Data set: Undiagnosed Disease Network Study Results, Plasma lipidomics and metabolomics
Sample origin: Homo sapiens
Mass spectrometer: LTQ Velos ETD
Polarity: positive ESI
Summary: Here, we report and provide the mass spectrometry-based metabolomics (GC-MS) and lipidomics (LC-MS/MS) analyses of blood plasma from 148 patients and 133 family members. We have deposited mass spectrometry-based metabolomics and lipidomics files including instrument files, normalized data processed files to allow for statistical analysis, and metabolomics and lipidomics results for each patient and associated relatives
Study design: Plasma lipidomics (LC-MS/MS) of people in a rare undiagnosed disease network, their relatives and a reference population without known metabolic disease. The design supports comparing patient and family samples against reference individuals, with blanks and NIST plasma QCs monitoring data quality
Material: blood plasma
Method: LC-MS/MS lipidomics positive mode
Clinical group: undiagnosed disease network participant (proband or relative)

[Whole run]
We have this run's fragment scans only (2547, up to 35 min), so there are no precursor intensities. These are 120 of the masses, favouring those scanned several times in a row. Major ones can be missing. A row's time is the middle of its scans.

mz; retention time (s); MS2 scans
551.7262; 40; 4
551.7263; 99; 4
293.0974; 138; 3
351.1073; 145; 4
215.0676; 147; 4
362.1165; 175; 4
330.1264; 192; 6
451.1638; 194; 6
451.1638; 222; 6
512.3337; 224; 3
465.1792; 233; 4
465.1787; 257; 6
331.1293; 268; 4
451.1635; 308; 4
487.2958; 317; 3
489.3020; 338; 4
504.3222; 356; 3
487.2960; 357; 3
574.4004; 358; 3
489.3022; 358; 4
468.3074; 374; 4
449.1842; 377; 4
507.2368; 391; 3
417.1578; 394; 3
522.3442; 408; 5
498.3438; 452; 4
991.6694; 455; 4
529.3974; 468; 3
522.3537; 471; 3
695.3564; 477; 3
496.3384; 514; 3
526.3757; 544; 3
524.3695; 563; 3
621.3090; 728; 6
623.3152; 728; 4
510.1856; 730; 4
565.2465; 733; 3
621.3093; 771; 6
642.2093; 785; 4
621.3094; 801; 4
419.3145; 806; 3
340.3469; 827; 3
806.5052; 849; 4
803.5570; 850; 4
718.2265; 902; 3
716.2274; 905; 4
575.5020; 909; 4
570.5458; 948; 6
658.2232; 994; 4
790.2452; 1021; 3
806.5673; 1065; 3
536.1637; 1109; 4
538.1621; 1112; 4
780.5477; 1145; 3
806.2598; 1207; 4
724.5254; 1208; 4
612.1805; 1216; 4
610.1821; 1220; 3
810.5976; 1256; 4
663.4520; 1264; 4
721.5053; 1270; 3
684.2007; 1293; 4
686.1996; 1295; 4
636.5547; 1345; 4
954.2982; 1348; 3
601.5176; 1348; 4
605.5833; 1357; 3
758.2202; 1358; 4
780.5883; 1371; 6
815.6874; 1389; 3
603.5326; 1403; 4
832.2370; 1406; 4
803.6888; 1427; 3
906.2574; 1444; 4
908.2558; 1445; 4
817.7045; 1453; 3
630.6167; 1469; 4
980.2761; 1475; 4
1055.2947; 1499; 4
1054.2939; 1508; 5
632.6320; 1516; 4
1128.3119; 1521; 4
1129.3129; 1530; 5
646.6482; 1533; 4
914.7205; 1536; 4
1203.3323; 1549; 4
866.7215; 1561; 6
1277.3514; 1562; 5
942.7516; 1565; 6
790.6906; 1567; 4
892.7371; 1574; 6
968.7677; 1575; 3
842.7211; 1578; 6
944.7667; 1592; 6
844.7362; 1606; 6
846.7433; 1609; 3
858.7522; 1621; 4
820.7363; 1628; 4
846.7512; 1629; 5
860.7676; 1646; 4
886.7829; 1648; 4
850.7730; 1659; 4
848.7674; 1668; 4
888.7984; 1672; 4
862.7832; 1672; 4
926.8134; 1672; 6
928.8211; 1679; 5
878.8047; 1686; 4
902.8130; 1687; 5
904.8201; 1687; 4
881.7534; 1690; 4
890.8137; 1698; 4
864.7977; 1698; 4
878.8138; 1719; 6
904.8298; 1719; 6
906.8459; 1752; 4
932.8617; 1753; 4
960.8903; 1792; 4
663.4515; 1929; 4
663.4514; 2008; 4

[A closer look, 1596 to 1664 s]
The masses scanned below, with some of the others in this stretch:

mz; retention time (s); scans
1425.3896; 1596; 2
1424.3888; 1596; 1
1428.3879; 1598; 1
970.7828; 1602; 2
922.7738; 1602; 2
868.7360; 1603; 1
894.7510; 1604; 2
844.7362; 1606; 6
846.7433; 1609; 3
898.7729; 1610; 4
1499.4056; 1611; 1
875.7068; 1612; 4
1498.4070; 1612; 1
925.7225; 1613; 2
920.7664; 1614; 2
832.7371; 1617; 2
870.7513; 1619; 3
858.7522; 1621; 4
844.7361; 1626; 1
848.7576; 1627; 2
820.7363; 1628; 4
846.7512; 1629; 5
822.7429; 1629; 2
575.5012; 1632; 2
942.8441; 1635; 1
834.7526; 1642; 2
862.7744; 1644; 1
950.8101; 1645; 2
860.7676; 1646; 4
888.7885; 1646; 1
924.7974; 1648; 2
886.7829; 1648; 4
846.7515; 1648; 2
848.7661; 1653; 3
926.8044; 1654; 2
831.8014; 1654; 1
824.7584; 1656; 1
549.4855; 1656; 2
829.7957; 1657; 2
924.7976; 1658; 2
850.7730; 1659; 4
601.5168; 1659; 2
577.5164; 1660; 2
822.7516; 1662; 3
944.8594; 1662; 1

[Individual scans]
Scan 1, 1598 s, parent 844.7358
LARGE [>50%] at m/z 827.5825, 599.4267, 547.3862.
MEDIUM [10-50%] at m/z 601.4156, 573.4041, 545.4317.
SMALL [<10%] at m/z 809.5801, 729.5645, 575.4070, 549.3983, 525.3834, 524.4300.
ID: Ion formula C53H98NO6+; adduct and structure open. A better scan would help confirm this. Some main peaks are unassigned, so the spectrum may be mixed.

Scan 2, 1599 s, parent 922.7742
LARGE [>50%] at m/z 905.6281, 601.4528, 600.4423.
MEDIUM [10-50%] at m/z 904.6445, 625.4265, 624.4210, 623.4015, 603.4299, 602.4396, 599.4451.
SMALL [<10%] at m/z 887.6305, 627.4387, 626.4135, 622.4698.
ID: Tentative composition C59H102NO6+. What was isolated is the M+2 isotope of that ion.

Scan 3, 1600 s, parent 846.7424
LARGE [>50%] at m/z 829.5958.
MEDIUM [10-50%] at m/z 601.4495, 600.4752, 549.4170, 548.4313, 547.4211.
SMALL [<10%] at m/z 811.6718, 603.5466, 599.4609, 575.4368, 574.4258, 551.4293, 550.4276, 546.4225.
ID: Tentative composition C53H98NO6+. What was isolated is the M+2 isotope of that ion.

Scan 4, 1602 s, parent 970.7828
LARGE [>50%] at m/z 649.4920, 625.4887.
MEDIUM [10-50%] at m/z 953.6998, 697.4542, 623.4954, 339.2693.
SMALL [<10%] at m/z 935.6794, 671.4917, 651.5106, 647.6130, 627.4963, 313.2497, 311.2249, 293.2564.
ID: Ion formula C63H104NO6+; adduct and structure open.

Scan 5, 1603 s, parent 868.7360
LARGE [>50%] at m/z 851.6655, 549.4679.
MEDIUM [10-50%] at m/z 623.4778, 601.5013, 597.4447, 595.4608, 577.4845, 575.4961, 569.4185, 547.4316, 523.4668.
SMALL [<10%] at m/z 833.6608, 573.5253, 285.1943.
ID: Ion formula C55H98NO6+; adduct and structure open.

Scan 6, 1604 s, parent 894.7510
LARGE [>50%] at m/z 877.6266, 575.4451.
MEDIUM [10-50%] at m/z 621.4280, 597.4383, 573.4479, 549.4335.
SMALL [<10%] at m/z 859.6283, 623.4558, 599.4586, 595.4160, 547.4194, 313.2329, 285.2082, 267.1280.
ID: Ion formula C57H100NO6+; adduct and structure open. A better scan would help confirm this. Some main peaks are unassigned, so the spectrum may be mixed.

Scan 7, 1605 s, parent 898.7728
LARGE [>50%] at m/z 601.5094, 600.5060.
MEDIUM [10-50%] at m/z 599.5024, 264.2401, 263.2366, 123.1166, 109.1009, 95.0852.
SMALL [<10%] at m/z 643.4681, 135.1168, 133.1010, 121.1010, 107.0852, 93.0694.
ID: Tentative composition C57H102NO6+. What was isolated is the M+2 isotope of that ion.

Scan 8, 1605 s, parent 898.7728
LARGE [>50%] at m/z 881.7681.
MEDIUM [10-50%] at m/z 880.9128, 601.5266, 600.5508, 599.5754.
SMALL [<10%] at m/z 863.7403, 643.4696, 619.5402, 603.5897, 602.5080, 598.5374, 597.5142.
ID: Tentative composition C57H102NO6+. What was isolated is the M+2 isotope of that ion.

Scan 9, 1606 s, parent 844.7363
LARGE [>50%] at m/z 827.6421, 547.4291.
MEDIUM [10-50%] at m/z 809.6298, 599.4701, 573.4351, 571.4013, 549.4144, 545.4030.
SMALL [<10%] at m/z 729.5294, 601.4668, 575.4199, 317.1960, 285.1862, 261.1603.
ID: Ion formula C53H98NO6+; adduct and structure open. A better scan would help confirm this. Some main peaks are unassigned, so the spectrum may be mixed.

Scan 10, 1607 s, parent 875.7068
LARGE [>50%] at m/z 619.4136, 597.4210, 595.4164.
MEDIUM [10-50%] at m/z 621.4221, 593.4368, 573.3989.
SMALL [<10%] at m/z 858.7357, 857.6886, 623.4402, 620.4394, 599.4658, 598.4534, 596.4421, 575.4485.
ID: Ion formula C55H96NaO6+; adduct and structure open. Another ion of the same compound would help confirm this. Some main peaks are unassigned, so the spectrum may be mixed.

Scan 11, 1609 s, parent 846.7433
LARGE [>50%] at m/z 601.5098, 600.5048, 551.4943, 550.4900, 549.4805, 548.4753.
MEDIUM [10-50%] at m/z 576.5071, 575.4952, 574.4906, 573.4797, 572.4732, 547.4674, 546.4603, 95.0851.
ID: Ion formula C53H98NO6+; adduct and structure open. What was isolated is the M+2 isotope of that ion.

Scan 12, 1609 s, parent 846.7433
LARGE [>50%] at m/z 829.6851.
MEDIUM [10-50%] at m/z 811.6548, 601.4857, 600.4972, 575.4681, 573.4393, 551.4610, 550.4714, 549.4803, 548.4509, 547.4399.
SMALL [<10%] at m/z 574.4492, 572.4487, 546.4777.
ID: Tentative composition C53H98NO6+. What was isolated is the M+2 isotope of that ion.

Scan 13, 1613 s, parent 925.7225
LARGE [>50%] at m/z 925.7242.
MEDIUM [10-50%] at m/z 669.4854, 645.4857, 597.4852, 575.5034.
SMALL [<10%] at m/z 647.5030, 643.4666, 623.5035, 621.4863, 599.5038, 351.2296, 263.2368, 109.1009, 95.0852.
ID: Likely formula C59H98O6 ([M+Na]+, ion C59H98NaO6+). Estimated probability 0.96. Class: Glycerolipids.
Peaks: 95.0852 C7H11+; 109.1009 C8H13+; 263.2368 C18H31O+; 351.2296 C22H32NaO2+; 575.5034 C37H67O4+; 599.5038 C39H67O4+; 623.5035 C41H67O4+; 643.4666 C41H64NaO4+; 647.5030 C43H67O4+; 669.4854 C43H66NaO4+; 925.7242 precursor

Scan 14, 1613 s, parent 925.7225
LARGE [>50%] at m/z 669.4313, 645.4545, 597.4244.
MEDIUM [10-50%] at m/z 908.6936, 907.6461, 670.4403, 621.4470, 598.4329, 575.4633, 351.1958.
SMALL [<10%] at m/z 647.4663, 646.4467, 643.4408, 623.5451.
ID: Ion formula C59H98NaO6+; adduct and structure open. A better scan would help confirm this.

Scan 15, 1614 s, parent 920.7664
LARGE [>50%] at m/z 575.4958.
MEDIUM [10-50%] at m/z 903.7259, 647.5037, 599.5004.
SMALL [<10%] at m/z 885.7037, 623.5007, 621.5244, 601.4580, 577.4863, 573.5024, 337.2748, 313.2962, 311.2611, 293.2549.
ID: Comes out with scan 13, and the two masses fit one molecule, C59H98O6, as [M+Na]+ there and [M+NH4]+ here. The ion is then C59H102NO6+.

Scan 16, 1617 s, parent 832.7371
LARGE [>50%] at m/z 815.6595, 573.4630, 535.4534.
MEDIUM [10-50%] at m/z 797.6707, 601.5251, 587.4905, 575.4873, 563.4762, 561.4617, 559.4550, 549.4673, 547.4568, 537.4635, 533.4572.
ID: Tentative composition C52H98NO6+. Some main peaks are unassigned, so the spectrum may be mixed.

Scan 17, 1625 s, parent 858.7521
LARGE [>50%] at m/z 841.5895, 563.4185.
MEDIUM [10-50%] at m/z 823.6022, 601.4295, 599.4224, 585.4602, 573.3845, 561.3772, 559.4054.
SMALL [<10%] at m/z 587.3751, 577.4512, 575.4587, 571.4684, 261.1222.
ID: Tentative composition C54H100NO6+. Some main peaks are unassigned, so the spectrum may be mixed.

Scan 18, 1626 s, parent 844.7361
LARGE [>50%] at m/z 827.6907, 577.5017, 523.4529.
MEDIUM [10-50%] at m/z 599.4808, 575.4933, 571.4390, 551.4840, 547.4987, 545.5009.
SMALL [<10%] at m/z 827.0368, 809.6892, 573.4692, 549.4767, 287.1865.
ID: Tentative composition C53H98NO6+. Some main peaks are unassigned, so the spectrum may be mixed.

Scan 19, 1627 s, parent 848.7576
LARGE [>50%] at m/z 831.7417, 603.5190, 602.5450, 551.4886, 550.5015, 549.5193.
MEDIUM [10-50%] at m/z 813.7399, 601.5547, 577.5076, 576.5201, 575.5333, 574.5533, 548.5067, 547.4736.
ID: Tentative composition C53H100NO6+. What was isolated is the M+2 isotope of that ion.

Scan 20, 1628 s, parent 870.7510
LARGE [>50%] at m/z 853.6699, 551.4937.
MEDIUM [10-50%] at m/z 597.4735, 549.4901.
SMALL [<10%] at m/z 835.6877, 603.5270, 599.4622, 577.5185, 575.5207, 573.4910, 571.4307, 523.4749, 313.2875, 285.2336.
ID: Ion formula C55H100NO6+; adduct and structure open.

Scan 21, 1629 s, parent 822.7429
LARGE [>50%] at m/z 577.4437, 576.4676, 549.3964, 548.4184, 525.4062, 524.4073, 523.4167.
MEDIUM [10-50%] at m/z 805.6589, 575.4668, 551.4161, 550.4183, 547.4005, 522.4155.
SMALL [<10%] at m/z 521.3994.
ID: Tentative composition C51H98NO6+. What was isolated is the M+2 isotope of that ion.

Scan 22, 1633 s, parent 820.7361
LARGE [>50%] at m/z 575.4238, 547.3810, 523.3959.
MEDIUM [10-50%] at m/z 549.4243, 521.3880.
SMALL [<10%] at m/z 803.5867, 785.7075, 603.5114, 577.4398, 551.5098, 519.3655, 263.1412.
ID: Tentative composition C51H98NO6+. A better scan would help confirm this. Some main peaks are unassigned, so the spectrum may be mixed.

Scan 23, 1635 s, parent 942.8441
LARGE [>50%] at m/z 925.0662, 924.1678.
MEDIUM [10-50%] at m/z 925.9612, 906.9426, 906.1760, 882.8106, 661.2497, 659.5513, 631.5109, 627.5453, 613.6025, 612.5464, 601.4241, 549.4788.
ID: Tentative composition C60H112NO6+.

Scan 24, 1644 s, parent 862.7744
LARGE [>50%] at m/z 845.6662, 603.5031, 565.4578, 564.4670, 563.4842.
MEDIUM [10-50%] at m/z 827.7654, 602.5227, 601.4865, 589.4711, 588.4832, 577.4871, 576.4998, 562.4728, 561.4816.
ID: Ion formula C54H102NO6+; adduct and structure open. What was isolated is the M+2 isotope of that ion.

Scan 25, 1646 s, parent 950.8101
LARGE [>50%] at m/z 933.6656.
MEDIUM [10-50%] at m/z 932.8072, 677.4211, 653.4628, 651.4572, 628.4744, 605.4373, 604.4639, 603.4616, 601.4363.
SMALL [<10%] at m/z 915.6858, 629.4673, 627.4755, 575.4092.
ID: Tentative composition C61H108NO6+. A better scan would help confirm this. Some main peaks are unassigned, so the spectrum may be mixed.

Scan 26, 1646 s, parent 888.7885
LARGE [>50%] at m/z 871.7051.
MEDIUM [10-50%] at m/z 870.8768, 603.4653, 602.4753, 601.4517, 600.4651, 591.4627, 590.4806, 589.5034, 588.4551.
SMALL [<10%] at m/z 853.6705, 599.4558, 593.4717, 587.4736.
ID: Tentative composition C56H104NO6+. What was isolated is the M+2 isotope of that ion.

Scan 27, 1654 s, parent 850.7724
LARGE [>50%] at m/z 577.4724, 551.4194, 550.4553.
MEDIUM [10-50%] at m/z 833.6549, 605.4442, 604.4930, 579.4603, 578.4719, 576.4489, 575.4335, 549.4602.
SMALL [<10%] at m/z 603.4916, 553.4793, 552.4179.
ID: Tentative composition C53H102NO6+. What was isolated is the M+2 isotope of that ion.

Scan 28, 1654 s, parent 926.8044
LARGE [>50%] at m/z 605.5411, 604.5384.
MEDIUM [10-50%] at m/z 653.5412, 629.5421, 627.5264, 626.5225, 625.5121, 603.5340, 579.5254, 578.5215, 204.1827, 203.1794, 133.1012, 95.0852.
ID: Ion formula C59H106NO6+; adduct and structure open. What was isolated is the M+2 isotope of that ion.

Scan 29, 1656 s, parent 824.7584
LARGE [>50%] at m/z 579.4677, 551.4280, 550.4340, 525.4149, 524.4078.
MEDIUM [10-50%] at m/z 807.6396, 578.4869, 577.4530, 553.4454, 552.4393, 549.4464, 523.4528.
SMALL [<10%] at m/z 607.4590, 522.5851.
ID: Tentative composition C51H100NO6+. What was isolated is the M+2 isotope of that ion.

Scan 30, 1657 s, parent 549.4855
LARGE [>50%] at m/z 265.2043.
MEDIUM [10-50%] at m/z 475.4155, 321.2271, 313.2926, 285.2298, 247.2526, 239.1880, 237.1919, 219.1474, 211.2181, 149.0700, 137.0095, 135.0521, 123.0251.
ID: Ion formula C35H65O4+; adduct and structure open. A better scan would help confirm this. Some main peaks are unassigned, so the spectrum may be mixed.

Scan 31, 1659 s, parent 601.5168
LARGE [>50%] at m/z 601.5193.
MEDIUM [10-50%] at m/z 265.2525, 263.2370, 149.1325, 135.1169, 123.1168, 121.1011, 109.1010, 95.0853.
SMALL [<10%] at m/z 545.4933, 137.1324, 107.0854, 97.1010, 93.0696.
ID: Tentative composition C39H69O4+. Estimated probability 0.85.
Peaks: 93.0696 C7H9+; 95.0853 C7H11+; 97.1010 C7H13+; 107.0854 C8H11+; 109.1010 C8H13+; 121.1011 C9H13+; 123.1168 C9H15+; 135.1169 C10H15+; 137.1324 C10H17+; 149.1325 C11H17+; 263.2370 C18H31O+; 265.2525 C18H33O+; 545.4933 C36H65O3+; 601.5193 precursor

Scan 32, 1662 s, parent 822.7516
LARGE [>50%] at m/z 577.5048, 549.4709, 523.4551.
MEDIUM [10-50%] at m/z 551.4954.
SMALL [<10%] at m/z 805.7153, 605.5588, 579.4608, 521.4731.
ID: Tentative composition C51H100NO6+. A better scan would help confirm this.

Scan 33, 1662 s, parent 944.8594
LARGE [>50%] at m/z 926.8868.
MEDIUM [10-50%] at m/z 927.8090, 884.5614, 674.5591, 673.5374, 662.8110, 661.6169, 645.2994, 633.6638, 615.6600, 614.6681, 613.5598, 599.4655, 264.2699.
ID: Tentative composition C60H114NO6+.

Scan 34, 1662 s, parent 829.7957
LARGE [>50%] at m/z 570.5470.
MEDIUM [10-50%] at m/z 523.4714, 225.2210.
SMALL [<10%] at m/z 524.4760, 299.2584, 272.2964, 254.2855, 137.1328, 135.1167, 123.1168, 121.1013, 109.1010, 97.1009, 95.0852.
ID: Fragments with one fitting formula: 109.1010 C8H13+, 95.0852 C7H11+. Formula: undetermined. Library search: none.

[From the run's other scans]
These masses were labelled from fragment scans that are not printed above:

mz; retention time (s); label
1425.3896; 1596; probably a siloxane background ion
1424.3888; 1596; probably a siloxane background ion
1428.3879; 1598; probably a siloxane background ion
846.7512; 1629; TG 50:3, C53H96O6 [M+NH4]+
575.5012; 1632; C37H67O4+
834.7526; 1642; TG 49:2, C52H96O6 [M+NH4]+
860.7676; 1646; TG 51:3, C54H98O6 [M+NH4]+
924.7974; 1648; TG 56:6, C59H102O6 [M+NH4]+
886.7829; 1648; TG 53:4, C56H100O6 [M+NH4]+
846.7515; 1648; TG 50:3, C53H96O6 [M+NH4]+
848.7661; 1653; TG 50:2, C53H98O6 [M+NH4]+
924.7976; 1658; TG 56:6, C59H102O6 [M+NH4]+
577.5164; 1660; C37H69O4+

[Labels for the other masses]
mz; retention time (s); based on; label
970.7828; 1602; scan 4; probably C63H104NO6+
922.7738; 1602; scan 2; perhaps an isotope peak of C59H102NO6+
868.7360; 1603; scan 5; probably C55H98NO6+
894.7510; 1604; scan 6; probably C57H100NO6+ (the spectrum may be mixed)
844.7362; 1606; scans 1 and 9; probably C53H98NO6+ (the spectrum may be mixed)
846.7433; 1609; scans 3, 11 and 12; perhaps an isotope peak of C53H98NO6+
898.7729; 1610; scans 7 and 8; perhaps an isotope peak of C57H102NO6+
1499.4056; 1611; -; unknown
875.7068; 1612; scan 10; probably C55H96NaO6+ (the spectrum may be mixed)
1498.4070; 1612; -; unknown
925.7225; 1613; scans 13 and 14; probably C59H98O6 [M+Na]+
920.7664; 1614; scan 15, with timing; probably [M+NH4]+ of the molecule that gives 925.7225 (C59H98O6)
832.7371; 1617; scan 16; tentatively C52H98NO6+ (the spectrum may be mixed)
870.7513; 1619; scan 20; probably C55H100NO6+
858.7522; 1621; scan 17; tentatively C54H100NO6+ (the spectrum may be mixed)
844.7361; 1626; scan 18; tentatively C53H98NO6+ (the spectrum may be mixed)
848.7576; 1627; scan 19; perhaps an isotope peak of C53H100NO6+
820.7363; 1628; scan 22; tentatively C51H98NO6+ (the spectrum may be mixed)
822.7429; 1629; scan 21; perhaps an isotope peak of C51H98NO6+
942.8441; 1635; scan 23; tentatively C60H112NO6+
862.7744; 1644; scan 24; perhaps an isotope peak of C54H102NO6+
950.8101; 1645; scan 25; tentatively C61H108NO6+ (the spectrum may be mixed)
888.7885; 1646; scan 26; perhaps an isotope peak of C56H104NO6+
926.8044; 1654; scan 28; perhaps an isotope peak of C59H106NO6+
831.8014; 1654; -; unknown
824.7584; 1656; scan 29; perhaps an isotope peak of C51H100NO6+
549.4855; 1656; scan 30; probably C35H65O4+ (the spectrum may be mixed)
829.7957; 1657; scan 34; unknown
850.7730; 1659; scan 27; perhaps an isotope peak of C53H102NO6+
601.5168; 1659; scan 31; tentatively C39H69O4+
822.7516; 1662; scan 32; tentatively C51H100NO6+
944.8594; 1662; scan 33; tentatively C60H114NO6+

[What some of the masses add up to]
- At 1613 s, 2 masses probably come from one molecule, C59H98O6: 925.7225 [M+Na]+ and 920.7664 [M+NH4]+.